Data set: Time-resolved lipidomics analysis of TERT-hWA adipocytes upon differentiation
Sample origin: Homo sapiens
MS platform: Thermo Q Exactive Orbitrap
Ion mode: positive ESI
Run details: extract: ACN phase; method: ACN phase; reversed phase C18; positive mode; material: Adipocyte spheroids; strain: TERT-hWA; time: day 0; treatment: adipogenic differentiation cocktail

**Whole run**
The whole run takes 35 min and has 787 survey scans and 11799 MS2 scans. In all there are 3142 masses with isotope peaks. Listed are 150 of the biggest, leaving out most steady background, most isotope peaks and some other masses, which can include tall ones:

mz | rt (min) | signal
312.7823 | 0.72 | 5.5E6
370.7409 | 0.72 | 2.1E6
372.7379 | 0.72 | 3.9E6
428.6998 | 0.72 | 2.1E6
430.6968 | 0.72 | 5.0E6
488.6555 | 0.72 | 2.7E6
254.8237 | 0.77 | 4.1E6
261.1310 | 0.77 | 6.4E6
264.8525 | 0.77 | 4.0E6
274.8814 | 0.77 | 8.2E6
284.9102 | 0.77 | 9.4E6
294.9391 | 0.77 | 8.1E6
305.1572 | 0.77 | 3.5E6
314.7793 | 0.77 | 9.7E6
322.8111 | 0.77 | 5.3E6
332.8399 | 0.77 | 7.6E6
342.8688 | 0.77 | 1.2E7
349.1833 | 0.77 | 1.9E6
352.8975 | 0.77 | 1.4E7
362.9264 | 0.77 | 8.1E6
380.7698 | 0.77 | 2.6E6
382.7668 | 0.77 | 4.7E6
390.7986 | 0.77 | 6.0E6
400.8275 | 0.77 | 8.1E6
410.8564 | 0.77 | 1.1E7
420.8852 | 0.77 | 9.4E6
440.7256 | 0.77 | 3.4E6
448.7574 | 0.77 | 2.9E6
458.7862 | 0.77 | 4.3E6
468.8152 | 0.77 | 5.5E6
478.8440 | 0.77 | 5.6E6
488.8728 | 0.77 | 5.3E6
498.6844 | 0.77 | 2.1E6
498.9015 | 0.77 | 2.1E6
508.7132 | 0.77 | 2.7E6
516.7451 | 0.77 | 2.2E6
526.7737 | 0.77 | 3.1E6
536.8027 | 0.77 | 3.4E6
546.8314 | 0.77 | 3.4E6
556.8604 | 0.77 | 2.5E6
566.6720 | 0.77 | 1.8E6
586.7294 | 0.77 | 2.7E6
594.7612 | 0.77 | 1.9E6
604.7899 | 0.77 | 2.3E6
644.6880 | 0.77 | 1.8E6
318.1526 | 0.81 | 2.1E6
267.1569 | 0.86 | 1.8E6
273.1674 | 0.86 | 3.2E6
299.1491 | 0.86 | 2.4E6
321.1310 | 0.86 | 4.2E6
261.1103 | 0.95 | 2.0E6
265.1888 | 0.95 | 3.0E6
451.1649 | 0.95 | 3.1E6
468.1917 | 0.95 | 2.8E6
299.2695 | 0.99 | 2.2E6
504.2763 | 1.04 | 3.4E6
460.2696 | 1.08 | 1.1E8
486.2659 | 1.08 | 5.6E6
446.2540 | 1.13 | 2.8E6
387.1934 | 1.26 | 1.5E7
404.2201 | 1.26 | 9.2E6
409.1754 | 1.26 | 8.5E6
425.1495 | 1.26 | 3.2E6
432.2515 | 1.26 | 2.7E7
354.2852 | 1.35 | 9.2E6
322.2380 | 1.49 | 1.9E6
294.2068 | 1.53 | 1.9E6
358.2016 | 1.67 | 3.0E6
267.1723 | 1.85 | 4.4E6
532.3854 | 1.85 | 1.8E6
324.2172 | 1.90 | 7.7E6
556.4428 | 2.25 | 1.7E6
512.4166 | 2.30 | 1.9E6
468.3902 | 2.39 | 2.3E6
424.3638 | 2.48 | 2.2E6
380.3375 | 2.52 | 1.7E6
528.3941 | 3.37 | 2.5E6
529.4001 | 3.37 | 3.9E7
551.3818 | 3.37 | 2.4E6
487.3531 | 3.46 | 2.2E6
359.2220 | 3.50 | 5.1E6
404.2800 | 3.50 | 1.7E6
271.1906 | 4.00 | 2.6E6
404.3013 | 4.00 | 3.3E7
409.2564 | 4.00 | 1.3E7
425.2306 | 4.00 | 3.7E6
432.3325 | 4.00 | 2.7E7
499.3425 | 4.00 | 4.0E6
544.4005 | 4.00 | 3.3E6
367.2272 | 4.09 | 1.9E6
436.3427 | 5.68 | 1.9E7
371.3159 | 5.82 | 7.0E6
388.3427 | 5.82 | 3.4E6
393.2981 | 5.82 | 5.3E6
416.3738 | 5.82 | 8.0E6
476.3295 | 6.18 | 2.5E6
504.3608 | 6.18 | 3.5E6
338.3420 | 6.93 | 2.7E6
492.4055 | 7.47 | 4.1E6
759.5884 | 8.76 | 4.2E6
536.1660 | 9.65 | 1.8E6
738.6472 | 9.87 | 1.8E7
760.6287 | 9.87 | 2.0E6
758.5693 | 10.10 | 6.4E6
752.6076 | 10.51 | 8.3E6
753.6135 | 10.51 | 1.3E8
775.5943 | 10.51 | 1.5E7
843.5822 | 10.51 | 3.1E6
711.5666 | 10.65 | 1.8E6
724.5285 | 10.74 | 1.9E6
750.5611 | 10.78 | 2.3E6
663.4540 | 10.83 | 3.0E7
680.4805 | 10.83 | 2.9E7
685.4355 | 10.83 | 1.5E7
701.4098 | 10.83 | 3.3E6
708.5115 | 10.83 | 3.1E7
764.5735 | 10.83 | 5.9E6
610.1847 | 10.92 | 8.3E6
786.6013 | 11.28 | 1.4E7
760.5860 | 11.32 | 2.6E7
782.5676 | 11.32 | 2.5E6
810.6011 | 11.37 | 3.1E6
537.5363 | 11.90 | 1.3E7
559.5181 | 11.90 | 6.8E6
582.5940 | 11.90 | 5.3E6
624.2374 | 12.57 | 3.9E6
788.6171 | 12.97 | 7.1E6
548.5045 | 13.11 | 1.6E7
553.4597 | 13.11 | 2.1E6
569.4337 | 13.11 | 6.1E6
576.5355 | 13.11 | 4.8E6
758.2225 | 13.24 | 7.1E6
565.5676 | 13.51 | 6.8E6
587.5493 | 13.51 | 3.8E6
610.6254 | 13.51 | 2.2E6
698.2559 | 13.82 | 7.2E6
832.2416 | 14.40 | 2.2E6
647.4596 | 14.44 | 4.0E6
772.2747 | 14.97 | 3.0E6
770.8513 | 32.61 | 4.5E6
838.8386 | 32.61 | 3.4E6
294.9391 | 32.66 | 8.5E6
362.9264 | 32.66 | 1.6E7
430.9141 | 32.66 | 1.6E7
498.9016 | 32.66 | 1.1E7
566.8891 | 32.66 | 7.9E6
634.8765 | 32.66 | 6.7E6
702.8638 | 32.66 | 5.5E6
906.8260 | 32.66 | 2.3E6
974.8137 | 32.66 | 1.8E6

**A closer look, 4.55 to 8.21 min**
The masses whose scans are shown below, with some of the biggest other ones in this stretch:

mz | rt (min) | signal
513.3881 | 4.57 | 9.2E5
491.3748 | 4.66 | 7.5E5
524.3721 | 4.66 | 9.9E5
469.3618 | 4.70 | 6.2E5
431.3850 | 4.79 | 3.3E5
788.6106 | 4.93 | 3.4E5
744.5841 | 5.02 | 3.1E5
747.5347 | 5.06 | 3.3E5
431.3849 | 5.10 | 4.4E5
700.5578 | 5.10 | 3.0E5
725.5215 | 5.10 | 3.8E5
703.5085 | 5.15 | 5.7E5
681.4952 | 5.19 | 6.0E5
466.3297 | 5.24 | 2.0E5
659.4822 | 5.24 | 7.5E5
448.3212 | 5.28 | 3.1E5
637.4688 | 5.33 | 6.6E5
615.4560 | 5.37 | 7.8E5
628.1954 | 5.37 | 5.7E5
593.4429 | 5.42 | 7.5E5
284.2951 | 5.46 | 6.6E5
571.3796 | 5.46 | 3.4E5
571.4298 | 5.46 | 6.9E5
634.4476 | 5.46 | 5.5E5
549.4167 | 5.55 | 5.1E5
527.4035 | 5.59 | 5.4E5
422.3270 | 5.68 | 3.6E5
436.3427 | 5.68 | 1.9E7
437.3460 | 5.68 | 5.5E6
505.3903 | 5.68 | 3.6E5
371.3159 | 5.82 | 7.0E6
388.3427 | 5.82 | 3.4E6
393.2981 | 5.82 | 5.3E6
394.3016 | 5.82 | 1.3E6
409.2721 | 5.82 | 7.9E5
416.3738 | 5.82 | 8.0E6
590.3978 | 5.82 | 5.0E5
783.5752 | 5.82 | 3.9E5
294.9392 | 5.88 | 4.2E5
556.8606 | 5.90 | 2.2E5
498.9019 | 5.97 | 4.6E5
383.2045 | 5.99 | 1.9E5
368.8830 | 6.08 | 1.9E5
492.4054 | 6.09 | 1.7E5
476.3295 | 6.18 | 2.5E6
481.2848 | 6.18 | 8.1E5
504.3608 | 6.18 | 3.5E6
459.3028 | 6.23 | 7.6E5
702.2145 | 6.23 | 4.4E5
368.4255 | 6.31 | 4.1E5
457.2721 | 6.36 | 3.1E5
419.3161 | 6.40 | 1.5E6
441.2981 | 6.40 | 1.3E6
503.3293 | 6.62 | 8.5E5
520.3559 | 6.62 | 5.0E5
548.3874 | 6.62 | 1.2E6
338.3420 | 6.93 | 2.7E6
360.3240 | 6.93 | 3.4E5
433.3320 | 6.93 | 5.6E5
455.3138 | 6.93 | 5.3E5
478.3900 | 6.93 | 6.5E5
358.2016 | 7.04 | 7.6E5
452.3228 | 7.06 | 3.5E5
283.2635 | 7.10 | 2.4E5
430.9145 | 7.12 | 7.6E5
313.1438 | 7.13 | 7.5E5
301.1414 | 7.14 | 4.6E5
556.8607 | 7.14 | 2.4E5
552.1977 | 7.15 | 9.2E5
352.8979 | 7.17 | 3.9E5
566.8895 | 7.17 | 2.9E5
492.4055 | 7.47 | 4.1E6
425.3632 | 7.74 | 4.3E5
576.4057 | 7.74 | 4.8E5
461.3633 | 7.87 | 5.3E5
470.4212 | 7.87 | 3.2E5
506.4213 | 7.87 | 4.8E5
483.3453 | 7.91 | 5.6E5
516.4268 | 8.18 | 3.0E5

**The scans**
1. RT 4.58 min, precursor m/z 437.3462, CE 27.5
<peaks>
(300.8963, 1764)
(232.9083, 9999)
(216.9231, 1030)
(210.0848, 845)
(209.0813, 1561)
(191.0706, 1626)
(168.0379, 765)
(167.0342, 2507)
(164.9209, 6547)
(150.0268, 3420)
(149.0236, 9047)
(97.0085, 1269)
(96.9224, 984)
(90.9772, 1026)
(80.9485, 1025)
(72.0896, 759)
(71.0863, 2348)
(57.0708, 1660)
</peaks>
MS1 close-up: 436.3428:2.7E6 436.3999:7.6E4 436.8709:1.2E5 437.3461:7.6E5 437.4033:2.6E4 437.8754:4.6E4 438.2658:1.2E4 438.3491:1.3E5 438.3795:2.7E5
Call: Composition C26H46NO4+; not identified further. The selected precursor is its M+1 isotope peak.

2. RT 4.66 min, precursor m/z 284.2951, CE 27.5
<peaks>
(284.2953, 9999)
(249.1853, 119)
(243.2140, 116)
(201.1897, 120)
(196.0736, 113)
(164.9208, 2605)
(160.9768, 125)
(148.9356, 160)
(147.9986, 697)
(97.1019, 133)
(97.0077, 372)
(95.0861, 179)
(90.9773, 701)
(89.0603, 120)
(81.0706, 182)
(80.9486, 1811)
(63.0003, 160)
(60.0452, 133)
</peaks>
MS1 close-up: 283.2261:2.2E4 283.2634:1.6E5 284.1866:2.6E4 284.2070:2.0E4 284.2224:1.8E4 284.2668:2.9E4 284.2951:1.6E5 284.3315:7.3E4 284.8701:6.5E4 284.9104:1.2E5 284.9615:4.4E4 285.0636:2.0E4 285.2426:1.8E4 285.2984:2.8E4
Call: Small ions: 97.1019 C7H13+. The spectrum may be mixed.

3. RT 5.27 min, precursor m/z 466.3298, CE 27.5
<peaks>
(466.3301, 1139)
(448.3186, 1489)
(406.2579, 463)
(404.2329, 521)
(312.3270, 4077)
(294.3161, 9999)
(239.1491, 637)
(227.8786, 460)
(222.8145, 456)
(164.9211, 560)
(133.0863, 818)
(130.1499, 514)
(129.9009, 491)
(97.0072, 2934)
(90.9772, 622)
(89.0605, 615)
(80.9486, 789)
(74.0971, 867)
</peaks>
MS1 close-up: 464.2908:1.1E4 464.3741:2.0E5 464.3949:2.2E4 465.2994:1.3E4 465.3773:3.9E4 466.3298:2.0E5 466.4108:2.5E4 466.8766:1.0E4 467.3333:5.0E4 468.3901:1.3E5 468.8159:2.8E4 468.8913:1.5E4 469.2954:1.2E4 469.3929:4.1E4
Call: Probably LPE O-18:1, C23H48NO6P, as [M+H]+.
Assigned peaks: 74.0971: C4H12N+ | 294.3161: C20H40N+ | 312.3270: C20H42NO+ | 448.3186: C23H47NO5P+ (H2O lost) | 466.3301: precursor

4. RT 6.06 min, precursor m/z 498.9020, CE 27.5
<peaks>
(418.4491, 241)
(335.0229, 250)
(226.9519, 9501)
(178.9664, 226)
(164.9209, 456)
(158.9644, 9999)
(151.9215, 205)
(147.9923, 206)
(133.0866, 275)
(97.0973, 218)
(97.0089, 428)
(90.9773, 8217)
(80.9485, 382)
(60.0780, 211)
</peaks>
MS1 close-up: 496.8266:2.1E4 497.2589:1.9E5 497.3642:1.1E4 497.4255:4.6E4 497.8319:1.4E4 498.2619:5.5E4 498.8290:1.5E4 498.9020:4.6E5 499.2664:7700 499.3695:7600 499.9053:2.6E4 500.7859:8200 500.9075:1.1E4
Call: Likely salt cluster ion.

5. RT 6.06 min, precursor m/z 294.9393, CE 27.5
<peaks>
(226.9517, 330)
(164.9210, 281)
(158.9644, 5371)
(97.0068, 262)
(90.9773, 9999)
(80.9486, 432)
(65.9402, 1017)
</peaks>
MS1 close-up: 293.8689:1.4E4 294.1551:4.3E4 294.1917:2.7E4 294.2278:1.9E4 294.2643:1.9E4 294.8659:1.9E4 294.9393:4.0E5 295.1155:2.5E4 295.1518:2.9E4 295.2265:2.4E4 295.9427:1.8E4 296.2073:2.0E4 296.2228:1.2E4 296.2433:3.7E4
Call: Likely salt cluster ion.

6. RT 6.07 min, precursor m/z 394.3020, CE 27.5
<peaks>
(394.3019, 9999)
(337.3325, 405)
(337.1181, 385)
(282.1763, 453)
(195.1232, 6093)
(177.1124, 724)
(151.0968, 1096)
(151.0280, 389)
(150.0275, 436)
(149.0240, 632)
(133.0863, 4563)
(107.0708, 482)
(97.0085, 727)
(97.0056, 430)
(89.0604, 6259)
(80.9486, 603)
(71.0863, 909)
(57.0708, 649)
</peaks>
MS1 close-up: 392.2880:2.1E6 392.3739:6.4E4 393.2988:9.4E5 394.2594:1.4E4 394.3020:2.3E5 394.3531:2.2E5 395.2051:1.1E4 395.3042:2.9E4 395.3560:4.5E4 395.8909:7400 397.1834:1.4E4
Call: Tentatively Di(2-ethylhexyl) adipate, CCCCC(CC)COC(=O)CCCCC(=O)OCC(CC)CCCC (C22H42O4, [M+Na]+). The selected precursor is its M+1 isotope peak. The spectrum may be mixed.

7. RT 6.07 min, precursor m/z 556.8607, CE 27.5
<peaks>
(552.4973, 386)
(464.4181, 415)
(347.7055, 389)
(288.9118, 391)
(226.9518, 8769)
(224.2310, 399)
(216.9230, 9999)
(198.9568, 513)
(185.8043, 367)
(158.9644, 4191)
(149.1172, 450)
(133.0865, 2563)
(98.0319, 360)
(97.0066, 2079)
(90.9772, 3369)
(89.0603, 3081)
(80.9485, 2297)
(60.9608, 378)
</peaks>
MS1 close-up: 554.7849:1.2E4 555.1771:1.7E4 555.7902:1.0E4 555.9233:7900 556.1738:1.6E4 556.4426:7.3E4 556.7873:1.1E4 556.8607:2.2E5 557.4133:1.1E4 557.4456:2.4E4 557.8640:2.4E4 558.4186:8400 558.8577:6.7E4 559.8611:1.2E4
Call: Likely inorganic or metal-containing ion.

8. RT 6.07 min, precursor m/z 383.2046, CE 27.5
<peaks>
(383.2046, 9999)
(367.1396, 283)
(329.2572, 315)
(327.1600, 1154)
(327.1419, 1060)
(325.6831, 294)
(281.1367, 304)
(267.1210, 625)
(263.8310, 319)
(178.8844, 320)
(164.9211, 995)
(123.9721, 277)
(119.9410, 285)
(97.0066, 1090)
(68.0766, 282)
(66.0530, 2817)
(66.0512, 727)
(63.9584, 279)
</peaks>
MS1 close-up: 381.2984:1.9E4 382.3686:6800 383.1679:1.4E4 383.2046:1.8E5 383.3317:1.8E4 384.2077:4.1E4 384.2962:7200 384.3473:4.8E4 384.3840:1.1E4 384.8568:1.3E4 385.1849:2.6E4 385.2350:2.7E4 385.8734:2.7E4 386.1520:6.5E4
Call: Best ion formula, uncertain: C18H32NaO7+.

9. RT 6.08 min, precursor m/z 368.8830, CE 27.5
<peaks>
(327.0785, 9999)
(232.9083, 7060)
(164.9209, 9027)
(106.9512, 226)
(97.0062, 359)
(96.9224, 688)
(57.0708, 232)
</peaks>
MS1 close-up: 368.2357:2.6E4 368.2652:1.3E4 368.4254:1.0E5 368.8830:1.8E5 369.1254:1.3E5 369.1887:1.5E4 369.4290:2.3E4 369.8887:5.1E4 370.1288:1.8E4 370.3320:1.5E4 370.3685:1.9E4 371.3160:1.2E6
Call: Likely inorganic or metal-containing ion. The spectrum may be mixed.

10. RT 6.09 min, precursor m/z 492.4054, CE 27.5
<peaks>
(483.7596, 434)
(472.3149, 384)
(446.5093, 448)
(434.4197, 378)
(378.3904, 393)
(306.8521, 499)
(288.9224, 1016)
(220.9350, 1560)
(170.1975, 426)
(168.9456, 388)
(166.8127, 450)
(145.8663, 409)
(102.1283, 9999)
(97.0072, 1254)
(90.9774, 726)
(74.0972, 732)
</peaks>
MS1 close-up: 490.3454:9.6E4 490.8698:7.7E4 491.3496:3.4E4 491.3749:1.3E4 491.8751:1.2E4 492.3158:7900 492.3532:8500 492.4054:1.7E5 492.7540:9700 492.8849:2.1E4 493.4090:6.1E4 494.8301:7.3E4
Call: Best ion formula, uncertain: C30H54NO4+.
Assigned peaks: 74.0972: C4H12N+ | 102.1283: C6H16N+

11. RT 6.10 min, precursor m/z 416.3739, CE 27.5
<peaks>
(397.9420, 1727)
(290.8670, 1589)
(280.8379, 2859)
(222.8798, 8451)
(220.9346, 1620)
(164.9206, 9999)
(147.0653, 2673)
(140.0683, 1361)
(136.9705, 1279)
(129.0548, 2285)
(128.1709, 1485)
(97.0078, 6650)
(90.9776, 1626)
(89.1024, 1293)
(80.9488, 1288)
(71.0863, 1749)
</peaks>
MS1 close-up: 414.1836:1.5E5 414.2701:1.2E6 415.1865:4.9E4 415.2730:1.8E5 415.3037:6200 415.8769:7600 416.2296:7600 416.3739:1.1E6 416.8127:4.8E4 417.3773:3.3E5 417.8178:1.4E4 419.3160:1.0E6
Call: Best ion formula, uncertain: C24H50NO4+. A better scan would help confirm this. Some main peaks are unassigned, so the spectrum may be mixed.

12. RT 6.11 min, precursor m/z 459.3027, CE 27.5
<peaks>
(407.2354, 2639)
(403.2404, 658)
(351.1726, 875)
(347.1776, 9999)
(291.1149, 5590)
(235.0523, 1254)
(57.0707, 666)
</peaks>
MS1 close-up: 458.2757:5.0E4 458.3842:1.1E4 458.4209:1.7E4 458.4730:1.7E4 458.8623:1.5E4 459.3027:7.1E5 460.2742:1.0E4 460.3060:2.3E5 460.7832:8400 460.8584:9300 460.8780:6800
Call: Tentatively bis(2,4-ditert-butylphenyl) hydrogen phosphite, CC(C)(C)c1ccc(OP(O)Oc2ccc(C(C)(C)C)cc2C(C)(C)C)c(C(C)(C)C)c1 (C28H43O3P, [M+H]+).
Candidates for C28H43O3P [M+H]+, with the chance of each: bis(2,4-ditert-butylphenyl) hydrogen phosphite, CC(C)(C)c1ccc(OP(O)Oc2ccc(C(C)(C)C)cc2C(C)(C)C)c(C(C)(C)C)c1, p=0.60 | other, p=0.40
Assigned peaks: 57.0707: C4H9+ | 235.0523: C12H12O3P+ | 291.1149: C16H20O3P+ | 347.1776: C20H28O3P+ | 403.2404: C24H36O3P+ (C4H8 lost)

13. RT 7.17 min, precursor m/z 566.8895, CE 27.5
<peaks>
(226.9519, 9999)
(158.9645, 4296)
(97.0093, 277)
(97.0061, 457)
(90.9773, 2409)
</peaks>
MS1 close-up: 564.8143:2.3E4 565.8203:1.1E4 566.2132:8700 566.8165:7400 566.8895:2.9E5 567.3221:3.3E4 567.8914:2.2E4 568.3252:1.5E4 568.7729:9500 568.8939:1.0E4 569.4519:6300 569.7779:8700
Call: Likely salt cluster ion.

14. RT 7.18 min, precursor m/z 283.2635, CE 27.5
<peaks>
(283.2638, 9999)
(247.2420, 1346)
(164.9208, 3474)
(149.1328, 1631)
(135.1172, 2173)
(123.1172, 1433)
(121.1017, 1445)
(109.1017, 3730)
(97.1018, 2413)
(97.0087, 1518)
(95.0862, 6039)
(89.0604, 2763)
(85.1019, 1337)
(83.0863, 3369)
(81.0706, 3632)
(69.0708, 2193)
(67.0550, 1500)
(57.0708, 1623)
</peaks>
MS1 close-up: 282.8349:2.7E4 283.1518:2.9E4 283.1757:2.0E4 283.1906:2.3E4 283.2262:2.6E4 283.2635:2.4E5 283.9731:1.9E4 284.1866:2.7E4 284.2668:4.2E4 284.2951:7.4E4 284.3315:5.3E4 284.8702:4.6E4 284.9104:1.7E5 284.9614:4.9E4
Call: Ion C18H35O2+, likely [M+H]+ of C18H34O2; structure open.
Assigned peaks: 57.0708: C4H9+ | 67.0550: C5H7+ | 69.0708: C5H9+ | 81.0706: C6H9+ | 83.0863: C6H11+ | 85.1019: C6H13+ | 95.0862: C7H11+ | 97.1018: C7H13+ | 109.1017: C8H13+ | 121.1017: C9H13+ | 123.1172: C9H15+ | 135.1172: C10H15+ | 149.1328: C11H17+ | 247.2420: C18H31+ (2 H2O lost) | 283.2638: precursor

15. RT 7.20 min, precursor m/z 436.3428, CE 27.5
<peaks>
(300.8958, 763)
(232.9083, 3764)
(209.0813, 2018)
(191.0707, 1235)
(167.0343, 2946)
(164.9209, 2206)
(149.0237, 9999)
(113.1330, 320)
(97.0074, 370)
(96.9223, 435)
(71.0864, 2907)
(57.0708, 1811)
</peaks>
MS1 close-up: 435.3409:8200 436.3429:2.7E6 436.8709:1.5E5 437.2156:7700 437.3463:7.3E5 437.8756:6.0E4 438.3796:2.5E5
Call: Tentatively Diisononyl phthalate, CC(C)CCCCCCOC(=O)c1ccccc1C(=O)OCCCCCCC(C)C or a related isomer (C26H42O4, [M+NH4]+).
Candidates for C26H42O4 [M+NH4]+, with the chance of each: Diisononyl phthalate, CC(C)CCCCCCOC(=O)c1ccccc1C(=O)OCCCCCCC(C)C, p=0.27 | 3-O-pentadecyl 1-O-propyl benzene-1,3-dicarboxylate, CCCCCCCCCCCCCCCOC(=O)c1cccc(C(=O)OCCC)c1, p=0.03 | Dinonyl phthalate, CCCCCCCCCOC(=O)c1ccccc1C(=O)OCCCCCCCCC, p=0.03 | Octyl decyl phthalate, CCCCCCCCCCOC(=O)c1ccccc1C(=O)OCCCCCCCC, p=0.03 | other, p=0.64
Assigned peaks: 57.0708: C4H9+ | 71.0864: C5H11+ | 149.0237: C8H5O3+ | 167.0343: C8H7O4+ | 191.0707: C11H11O3+ | 209.0813: C11H13O4+

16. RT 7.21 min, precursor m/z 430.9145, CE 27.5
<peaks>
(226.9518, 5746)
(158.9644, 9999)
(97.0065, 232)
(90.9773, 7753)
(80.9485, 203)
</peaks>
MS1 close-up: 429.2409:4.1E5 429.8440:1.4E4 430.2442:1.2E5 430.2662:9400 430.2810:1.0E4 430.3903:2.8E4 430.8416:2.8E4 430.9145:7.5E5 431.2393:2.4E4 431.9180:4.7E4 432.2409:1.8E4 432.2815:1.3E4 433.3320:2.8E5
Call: Likely salt cluster ion.

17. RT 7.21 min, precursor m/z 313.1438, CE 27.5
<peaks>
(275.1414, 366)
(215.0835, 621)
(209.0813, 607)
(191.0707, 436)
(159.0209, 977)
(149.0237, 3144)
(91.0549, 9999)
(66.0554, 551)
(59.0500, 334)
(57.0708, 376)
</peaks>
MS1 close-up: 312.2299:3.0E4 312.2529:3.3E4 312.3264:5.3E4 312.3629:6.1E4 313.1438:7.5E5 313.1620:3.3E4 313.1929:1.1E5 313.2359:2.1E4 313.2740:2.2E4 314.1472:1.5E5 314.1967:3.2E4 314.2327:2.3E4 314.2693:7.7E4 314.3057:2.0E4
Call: [M+H]+ of C19H20O4; probably Benzyl butyl phthalate, CCCCOC(=O)c1ccccc1C(=O)OCc1ccccc1 or a near isomer. Likely class: Benzene and substituted derivatives.
Assigned peaks: 91.0549: C7H7+ | 149.0237: C8H5O3+ | 191.0707: C11H11O3+ | 209.0813: C11H13O4+

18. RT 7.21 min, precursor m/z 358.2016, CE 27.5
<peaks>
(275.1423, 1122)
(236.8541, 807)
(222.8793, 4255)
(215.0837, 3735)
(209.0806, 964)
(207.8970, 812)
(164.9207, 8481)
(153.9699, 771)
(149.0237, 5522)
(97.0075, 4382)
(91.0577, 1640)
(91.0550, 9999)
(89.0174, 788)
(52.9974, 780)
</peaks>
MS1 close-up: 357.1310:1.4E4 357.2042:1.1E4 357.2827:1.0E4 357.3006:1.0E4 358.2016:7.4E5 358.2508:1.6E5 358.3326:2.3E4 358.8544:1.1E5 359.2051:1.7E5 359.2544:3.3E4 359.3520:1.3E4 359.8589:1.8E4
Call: Best ion formula, uncertain: C21H28NO4+. This spectrum alone may not be enough to confirm it. Some main peaks are unassigned, so the spectrum may be mixed.

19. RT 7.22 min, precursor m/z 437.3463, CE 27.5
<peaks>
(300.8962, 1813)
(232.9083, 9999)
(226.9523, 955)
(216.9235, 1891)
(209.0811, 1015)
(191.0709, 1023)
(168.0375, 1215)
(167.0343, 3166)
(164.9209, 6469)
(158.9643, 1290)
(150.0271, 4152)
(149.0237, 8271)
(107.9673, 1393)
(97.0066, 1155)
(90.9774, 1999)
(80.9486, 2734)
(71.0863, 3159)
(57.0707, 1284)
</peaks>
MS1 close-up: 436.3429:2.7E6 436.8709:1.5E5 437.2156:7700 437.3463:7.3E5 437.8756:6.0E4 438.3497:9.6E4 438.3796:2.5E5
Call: Composition C26H46NO4+; not identified further. The selected precursor is its M+1 isotope peak.

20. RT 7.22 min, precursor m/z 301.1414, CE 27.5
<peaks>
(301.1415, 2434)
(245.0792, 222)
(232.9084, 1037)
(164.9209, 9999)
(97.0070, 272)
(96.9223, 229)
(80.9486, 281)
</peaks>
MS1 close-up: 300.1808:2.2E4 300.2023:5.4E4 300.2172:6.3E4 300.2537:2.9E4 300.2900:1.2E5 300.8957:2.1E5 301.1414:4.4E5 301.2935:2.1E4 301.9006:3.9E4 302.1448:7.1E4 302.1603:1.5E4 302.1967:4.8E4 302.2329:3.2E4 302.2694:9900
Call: Composition C16H22NaO4+; not identified further. Another ion of the same compound would help confirm this. Some main peaks are unassigned, so the spectrum may be mixed.

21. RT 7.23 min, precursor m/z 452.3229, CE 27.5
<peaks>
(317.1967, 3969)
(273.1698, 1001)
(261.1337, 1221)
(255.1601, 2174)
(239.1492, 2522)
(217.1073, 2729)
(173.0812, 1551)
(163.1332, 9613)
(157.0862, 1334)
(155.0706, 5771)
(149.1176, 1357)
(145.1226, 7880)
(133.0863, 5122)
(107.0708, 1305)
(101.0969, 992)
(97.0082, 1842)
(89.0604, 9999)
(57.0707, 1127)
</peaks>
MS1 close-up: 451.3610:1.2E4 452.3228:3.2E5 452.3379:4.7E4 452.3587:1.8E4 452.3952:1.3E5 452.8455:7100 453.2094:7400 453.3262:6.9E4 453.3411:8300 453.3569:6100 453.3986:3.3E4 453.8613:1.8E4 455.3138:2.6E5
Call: Likely Bis[2-(2-butoxyethoxy)ethyl] hexandioate, CCCCOCCOCCOC(=O)CCCCC(=O)OCCOCCOCCCC (C22H42O8, [M+NH4]+).
Candidates for C22H42O8 [M+NH4]+, with the chance of each: Bis[2-(2-butoxyethoxy)ethyl] hexandioate, CCCCOCCOCCOC(=O)CCCCC(=O)OCCOCCOCCCC, p=0.71 | other, p=0.29
Assigned peaks: 57.0707: C4H9+ (*CCCC) | 89.0604: C4H9O2+ | 101.0969: C6H13O+ (*CCOCCCC) | 107.0708: C4H11O3+ | 133.0863: C6H13O3+ | 145.1226: C8H17O2+ (*CCOCCOCCCC) | 149.1176: C7H17O3+ | 155.0706: C8H11O3+ | 157.0862: C8H13O3+ | 163.1332: C8H19O3+ (*OCCOCCOCCCC) | 173.0812: C8H13O4+ | 217.1073: C10H17O5+ | 239.1492: C10H23O6+

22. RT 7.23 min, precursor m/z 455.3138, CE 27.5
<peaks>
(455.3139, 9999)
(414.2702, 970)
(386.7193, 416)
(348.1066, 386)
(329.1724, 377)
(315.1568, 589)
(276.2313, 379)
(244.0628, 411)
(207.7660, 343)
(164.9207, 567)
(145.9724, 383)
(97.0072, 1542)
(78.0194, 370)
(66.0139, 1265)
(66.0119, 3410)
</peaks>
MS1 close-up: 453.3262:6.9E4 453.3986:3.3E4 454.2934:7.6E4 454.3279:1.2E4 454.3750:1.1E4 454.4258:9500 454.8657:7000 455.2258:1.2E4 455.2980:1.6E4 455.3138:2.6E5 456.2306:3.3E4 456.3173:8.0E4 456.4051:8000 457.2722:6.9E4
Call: Composition C27H44NaO4+; not identified further. A better scan would help confirm this.

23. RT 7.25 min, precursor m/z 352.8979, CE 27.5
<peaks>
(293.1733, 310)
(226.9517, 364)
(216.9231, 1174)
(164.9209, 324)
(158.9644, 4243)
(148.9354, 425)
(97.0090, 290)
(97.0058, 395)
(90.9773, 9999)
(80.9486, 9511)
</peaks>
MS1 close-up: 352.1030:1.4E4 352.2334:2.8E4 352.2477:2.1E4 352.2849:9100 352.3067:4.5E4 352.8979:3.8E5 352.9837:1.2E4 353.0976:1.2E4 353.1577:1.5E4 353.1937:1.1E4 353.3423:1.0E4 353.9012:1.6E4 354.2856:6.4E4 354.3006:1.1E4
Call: Likely inorganic or metal-containing ion.

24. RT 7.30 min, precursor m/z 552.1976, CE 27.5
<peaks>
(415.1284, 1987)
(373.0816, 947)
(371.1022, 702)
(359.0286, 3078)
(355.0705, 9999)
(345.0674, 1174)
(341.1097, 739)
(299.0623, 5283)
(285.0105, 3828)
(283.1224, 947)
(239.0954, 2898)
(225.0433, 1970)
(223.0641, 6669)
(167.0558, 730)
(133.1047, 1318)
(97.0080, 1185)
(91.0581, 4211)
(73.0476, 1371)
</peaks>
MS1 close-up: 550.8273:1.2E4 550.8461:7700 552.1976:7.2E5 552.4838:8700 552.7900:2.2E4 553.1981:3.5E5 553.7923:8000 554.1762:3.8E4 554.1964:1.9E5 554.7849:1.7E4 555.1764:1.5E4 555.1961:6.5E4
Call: Likely siloxane background ion.

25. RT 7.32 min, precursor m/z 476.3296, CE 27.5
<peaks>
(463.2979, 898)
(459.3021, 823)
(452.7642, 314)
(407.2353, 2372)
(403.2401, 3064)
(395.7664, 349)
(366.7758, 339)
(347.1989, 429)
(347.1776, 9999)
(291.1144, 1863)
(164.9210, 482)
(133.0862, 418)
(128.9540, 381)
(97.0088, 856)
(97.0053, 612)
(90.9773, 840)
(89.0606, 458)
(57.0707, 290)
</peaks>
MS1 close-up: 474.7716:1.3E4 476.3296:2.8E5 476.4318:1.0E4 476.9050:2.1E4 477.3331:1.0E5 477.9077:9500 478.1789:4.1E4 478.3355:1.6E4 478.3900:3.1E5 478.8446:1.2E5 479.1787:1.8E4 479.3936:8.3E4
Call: This mass peaks at the same time as that of scan 12, and the two masses fit one molecule, C28H43O3P, as [M+H]+ there and [M+NH4]+ here. Tentatively bis(2,4-ditert-butylphenyl) hydrogen phosphite, CC(C)(C)c1ccc(OP(O)Oc2ccc(C(C)(C)C)cc2C(C)(C)C)c(C(C)(C)C)c1 (C28H43O3P, [M+NH4]+).
Candidates for C28H43O3P [M+NH4]+, with the chance of each: bis(2,4-ditert-butylphenyl) hydrogen phosphite, CC(C)(C)c1ccc(OP(O)Oc2ccc(C(C)(C)C)cc2C(C)(C)C)c(C(C)(C)C)c1, p=0.55 | other, p=0.45
Assigned peaks: 97.0053: CH6O3P+ | 291.1144: C16H20O3P+ | 347.1776: C20H28O3P+ | 403.2401: C24H36O3P+ (C4H11N lost) | 459.3021: C28H44O3P+ (NH3 lost)

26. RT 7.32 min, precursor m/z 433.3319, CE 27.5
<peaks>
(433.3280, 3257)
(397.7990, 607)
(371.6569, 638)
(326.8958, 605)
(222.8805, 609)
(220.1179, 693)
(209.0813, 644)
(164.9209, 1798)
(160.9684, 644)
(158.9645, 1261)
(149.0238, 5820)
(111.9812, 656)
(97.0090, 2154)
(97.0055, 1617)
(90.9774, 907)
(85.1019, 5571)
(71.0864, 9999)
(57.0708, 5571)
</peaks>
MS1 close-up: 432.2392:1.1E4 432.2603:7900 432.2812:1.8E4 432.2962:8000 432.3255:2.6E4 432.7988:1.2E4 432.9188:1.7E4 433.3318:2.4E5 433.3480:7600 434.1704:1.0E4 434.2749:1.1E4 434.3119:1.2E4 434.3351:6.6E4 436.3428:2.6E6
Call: Tentatively 1-O-decyl 2-O-(7-methyloctyl) benzene-1,2-dicarboxylate, CCCCCCCCCCOC(=O)c1ccccc1C(=O)OCCCCCCC(C)C or a related isomer (C27H44O4, [M+H]+). Likely class: Benzene and substituted derivatives. A better scan would help confirm this.
Assigned peaks: 57.0708: C4H9+ | 71.0864: C5H11+ | 85.1019: C6H13+ | 149.0238: C8H5O3+ | 209.0813: C11H13O4+ | 433.3280: precursor

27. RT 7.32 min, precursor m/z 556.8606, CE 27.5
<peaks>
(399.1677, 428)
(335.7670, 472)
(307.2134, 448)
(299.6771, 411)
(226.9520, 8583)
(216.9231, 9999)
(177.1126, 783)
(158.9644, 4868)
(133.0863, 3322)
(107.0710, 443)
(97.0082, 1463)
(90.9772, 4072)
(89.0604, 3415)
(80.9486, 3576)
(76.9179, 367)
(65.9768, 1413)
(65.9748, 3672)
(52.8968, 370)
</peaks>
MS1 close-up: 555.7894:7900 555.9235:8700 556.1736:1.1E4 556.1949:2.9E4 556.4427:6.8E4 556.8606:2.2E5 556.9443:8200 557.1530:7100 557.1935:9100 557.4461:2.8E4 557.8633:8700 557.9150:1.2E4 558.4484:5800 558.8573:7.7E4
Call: Likely inorganic or metal-containing ion.

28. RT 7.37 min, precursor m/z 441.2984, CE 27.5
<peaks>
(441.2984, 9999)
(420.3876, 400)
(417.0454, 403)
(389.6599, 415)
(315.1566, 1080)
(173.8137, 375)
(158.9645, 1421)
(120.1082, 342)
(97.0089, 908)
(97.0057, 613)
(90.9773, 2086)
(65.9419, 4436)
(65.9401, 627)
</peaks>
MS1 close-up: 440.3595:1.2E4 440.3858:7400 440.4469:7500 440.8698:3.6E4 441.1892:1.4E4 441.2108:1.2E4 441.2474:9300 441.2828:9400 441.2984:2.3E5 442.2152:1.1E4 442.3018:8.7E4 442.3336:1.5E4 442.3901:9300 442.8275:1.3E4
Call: Composition C26H42NaO4+; not identified further. A better scan would help confirm this.

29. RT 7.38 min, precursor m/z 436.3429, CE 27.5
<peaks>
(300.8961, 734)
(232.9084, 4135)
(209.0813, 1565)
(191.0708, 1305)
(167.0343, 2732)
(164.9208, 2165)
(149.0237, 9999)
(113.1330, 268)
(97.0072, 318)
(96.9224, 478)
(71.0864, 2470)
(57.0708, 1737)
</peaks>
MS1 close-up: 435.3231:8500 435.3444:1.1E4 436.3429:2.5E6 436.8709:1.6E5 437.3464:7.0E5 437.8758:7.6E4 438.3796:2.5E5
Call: Tentatively Diisononyl phthalate, CC(C)CCCCCCOC(=O)c1ccccc1C(=O)OCCCCCCC(C)C or a related isomer (C26H42O4, [M+NH4]+).
Candidates for C26H42O4 [M+NH4]+, with the chance of each: Diisononyl phthalate, CC(C)CCCCCCOC(=O)c1ccccc1C(=O)OCCCCCCC(C)C, p=0.27 | 3-O-pentadecyl 1-O-propyl benzene-1,3-dicarboxylate, CCCCCCCCCCCCCCCOC(=O)c1cccc(C(=O)OCCC)c1, p=0.03 | Dinonyl phthalate, CCCCCCCCCOC(=O)c1ccccc1C(=O)OCCCCCCCCC, p=0.03 | Octyl decyl phthalate, CCCCCCCCCCOC(=O)c1ccccc1C(=O)OCCCCCCCC, p=0.03 | other, p=0.64
Assigned peaks: 57.0708: C4H9+ | 71.0864: C5H11+ | 149.0237: C8H5O3+ | 167.0343: C8H7O4+ | 191.0708: C11H11O3+ | 209.0813: C11H13O4+

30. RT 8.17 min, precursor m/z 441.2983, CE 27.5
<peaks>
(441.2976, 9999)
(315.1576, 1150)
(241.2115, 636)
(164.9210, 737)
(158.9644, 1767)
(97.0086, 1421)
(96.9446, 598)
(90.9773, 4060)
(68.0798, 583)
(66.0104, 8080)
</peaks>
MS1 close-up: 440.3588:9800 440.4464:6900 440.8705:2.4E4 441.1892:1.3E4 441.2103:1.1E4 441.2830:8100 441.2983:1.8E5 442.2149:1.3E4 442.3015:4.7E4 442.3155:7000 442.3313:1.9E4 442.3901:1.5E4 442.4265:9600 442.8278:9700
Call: [M+Na]+ of C26H42O4; probably Diisononyl phthalate, CC(C)CCCCCCOC(=O)c1ccccc1C(=O)OCCCCCCC(C)C or a near isomer.
Candidates for C26H42O4 [M+Na]+, with the chance of each: Diisononyl phthalate, CC(C)CCCCCCOC(=O)c1ccccc1C(=O)OCCCCCCC(C)C, p=0.32 | Bis(3,5,5-trimethylhexyl) phthalate, CC(CCOC(=O)c1ccccc1C(=O)OCCC(C)CC(C)(C)C)CC(C)(C)C, p=0.11 | Dinonyl phthalate, CCCCCCCCCOC(=O)c1ccccc1C(=O)OCCCCCCCCC, p=0.08 | other, p=0.49
Assigned peaks: 66.0104: C4H2O+• | 315.1576: C17H24NaO4+ | 441.2976: precursor

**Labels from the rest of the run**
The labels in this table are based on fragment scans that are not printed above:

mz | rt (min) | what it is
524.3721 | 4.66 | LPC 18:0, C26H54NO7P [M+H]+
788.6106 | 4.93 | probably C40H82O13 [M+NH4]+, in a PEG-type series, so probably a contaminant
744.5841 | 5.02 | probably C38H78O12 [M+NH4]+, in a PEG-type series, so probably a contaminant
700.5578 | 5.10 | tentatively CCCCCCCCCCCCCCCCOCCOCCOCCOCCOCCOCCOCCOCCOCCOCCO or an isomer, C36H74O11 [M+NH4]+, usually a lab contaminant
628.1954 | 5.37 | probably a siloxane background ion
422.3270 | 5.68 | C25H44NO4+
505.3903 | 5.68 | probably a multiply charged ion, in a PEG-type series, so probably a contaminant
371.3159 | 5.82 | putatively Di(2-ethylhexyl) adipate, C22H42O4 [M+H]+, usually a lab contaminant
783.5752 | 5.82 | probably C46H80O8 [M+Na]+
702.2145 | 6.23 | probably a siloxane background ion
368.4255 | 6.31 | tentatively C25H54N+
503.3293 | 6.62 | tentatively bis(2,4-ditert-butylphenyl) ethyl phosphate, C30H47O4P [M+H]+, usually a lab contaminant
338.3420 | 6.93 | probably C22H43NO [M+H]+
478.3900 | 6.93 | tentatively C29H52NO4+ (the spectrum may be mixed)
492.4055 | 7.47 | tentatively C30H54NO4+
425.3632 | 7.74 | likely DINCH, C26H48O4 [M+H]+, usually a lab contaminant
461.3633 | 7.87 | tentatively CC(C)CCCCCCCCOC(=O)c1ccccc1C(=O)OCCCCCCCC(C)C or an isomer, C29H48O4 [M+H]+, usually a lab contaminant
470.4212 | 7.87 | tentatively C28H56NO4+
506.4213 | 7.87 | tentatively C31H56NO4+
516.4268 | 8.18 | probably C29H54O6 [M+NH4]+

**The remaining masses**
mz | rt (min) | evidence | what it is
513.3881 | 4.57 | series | likely a PEG-type polymer or detergent, one of a series with steps of C2H4O
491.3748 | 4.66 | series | likely a PEG-type polymer or detergent, one of a series with steps of C2H4O
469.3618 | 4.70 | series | likely a PEG-type polymer or detergent, one of a series with steps of C2H4O
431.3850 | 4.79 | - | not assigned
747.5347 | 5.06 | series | likely a PEG-type polymer or detergent, one of a series with steps of C2H4O
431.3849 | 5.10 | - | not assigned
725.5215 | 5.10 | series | likely a PEG-type polymer or detergent, one of a series with steps of C2H4O
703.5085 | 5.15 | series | likely a PEG-type polymer or detergent, one of a series with steps of C2H4O
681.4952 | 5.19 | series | likely a PEG-type polymer or detergent, one of a series with steps of C2H4O
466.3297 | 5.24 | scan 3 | likely LPE O-18:1, C23H48NO6P [M+H]+
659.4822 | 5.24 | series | likely a PEG-type polymer or detergent, one of a series with steps of C2H4O
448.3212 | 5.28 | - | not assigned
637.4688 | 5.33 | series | likely a PEG-type polymer or detergent, one of a series with steps of C2H4O
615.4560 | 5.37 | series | likely a PEG-type polymer or detergent, one of a series with steps of C2H4O
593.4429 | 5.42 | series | likely a PEG-type polymer or detergent, one of a series with steps of C2H4O
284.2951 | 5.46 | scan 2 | not assigned
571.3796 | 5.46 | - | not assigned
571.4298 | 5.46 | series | likely a PEG-type polymer or detergent, one of a series with steps of C2H4O
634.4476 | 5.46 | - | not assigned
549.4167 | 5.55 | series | likely a PEG-type polymer or detergent, one of a series with steps of C2H4O
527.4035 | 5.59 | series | likely a PEG-type polymer or detergent, one of a series with steps of C2H4O
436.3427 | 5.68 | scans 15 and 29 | tentatively Diisononyl phthalate or an isomer, C26H42O4 [M+NH4]+, usually a lab contaminant
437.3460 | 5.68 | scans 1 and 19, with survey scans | probably an isotope peak of 436.3427
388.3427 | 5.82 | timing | probably [M+NH4]+ of the molecule that gives 371.3159 (putatively Di(2-ethylhexyl) adipate), usually a lab contaminant
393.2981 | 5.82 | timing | probably [M+Na]+ of the molecule that gives 371.3159 (putatively Di(2-ethylhexyl) adipate), usually a lab contaminant
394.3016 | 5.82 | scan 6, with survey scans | probably an isotope peak of 393.2981
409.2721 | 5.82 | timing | probably [M+K]+ of the molecule that gives 371.3159 (putatively Di(2-ethylhexyl) adipate), usually a lab contaminant
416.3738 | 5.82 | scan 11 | tentatively C24H50NO4+ (the spectrum may be mixed)
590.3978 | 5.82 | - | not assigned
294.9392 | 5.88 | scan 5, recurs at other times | probably a salt cluster ion (perhaps background, or a peak's tail)
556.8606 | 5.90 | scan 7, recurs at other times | probably an inorganic or metal-containing ion (perhaps background, or a peak's tail)
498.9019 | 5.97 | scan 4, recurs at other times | probably a salt cluster ion (perhaps background, or a peak's tail)
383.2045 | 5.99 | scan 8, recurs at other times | tentatively C18H32NaO7+ (perhaps background, or a peak's tail)
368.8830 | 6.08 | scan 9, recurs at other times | probably an inorganic or metal-containing ion (perhaps background, or a peak's tail)
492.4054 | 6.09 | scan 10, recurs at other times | tentatively C30H54NO4+ (perhaps background, or a peak's tail)
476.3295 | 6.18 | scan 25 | tentatively bis(2,4-ditert-butylphenyl) hydrogen phosphite, C28H43O3P [M+NH4]+, usually a lab contaminant
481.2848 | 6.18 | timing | probably [M+Na]+ of the molecule that gives 476.3295 (C28H43O3P), usually a lab contaminant
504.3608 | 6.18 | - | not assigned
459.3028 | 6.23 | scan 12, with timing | probably [M+H]+ of the molecule that gives 476.3295 (C28H43O3P), usually a lab contaminant
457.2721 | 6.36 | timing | probably [M+K]+ of the molecule that gives 441.2981 (likely Diisononyl phthalate or an isomer), usually a lab contaminant
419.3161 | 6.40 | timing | probably [M+H]+ of the molecule that gives 441.2981 (likely Diisononyl phthalate or an isomer), usually a lab contaminant
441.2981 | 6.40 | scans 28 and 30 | likely Diisononyl phthalate or an isomer, C26H42O4 [M+Na]+, usually a lab contaminant
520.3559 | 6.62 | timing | probably [M+NH4]+ of the molecule that gives 503.3293 (tentatively bis(2,4-ditert-butylphenyl) ethyl phosphate), usually a lab contaminant
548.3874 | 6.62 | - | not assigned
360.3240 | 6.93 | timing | probably [M+Na]+ of the molecule that gives 338.3420 (C22H43NO)
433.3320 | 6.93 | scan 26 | tentatively 1-O-decyl 2-O-(7-methyloctyl) benzene-1,2-dicarboxylate or an isomer, C27H44O4 [M+H]+, usually a lab contaminant
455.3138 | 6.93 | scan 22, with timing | probably [M+Na]+ of the molecule that gives 433.3320 (C27H44O4), usually a lab contaminant
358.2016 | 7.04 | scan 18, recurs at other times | tentatively C21H28NO4+ (the spectrum may be mixed) (perhaps background, or a peak's tail)
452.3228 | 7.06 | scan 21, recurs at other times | likely Bis[2-(2-butoxyethoxy)ethyl] hexandioate, C22H42O8 [M+NH4]+, usually a lab contaminant (perhaps background, or a peak's tail)
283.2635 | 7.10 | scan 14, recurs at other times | probably C18H34O2 [M+H]+ (perhaps background, or a peak's tail)
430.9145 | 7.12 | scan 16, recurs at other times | probably a salt cluster ion (perhaps background, or a peak's tail)
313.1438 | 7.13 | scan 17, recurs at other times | likely Benzyl butyl phthalate or an isomer, C19H20O4 [M+H]+, usually a lab contaminant (perhaps background, or a peak's tail)
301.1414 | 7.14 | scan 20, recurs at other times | probably C16H22NaO4+ (the spectrum may be mixed) (perhaps background, or a peak's tail)
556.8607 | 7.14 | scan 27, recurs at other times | probably an inorganic or metal-containing ion (perhaps background, or a peak's tail)
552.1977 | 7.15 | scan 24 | probably a siloxane background ion
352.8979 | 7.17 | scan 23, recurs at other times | probably an inorganic or metal-containing ion (perhaps background, or a peak's tail)
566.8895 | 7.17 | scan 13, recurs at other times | probably a salt cluster ion (perhaps background, or a peak's tail)
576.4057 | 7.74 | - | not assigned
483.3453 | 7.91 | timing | probably [M+Na]+ of the molecule that gives 461.3633 (C29H48O4), usually a lab contaminant

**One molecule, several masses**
- At 5.82 min, 4 masses probably come from one molecule, putatively Di(2-ethylhexyl) adipate (C22H42O4), usually a lab contaminant: 371.3159 [M+H]+, 393.2981 [M+Na]+, 388.3427 [M+NH4]+ and 409.2721 [M+K]+.
- At 6.18 min, 3 masses probably come from one molecule, tentatively bis(2,4-ditert-butylphenyl) hydrogen phosphite (C28H43O3P), usually a lab contaminant: 476.3295 [M+NH4]+, 459.3028 [M+H]+ and 481.2848 [M+Na]+.
- At 6.40 min, 3 masses probably come from one molecule, likely Diisononyl phthalate or an isomer (C26H42O4), usually a lab contaminant: 441.2981 [M+Na]+, 419.3161 [M+H]+ and 457.2721 [M+K]+.
- At 6.62 min, 2 masses probably come from one molecule, tentatively bis(2,4-ditert-butylphenyl) ethyl phosphate (C30H47O4P), usually a lab contaminant: 503.3293 [M+H]+ and 520.3559 [M+NH4]+.
- At 6.93 min, 2 masses probably come from one molecule, tentatively 1-O-decyl 2-O-(7-methyloctyl) benzene-1,2-dicarboxylate or an isomer (C27H44O4), usually a lab contaminant: 433.3320 [M+H]+ and 455.3138 [M+Na]+.
- At 6.93 min, 2 masses probably come from one molecule, C22H43NO: 338.3420 [M+H]+ and 360.3240 [M+Na]+.
- At 7.87 min, 2 masses probably come from one molecule, tentatively CC(C)CCCCCCCCOC(=O)c1ccccc1C(=O)OCCCCCCCC(C)C or an isomer (C29H48O4), usually a lab contaminant: 461.3633 [M+H]+ and 483.3453 [M+Na]+.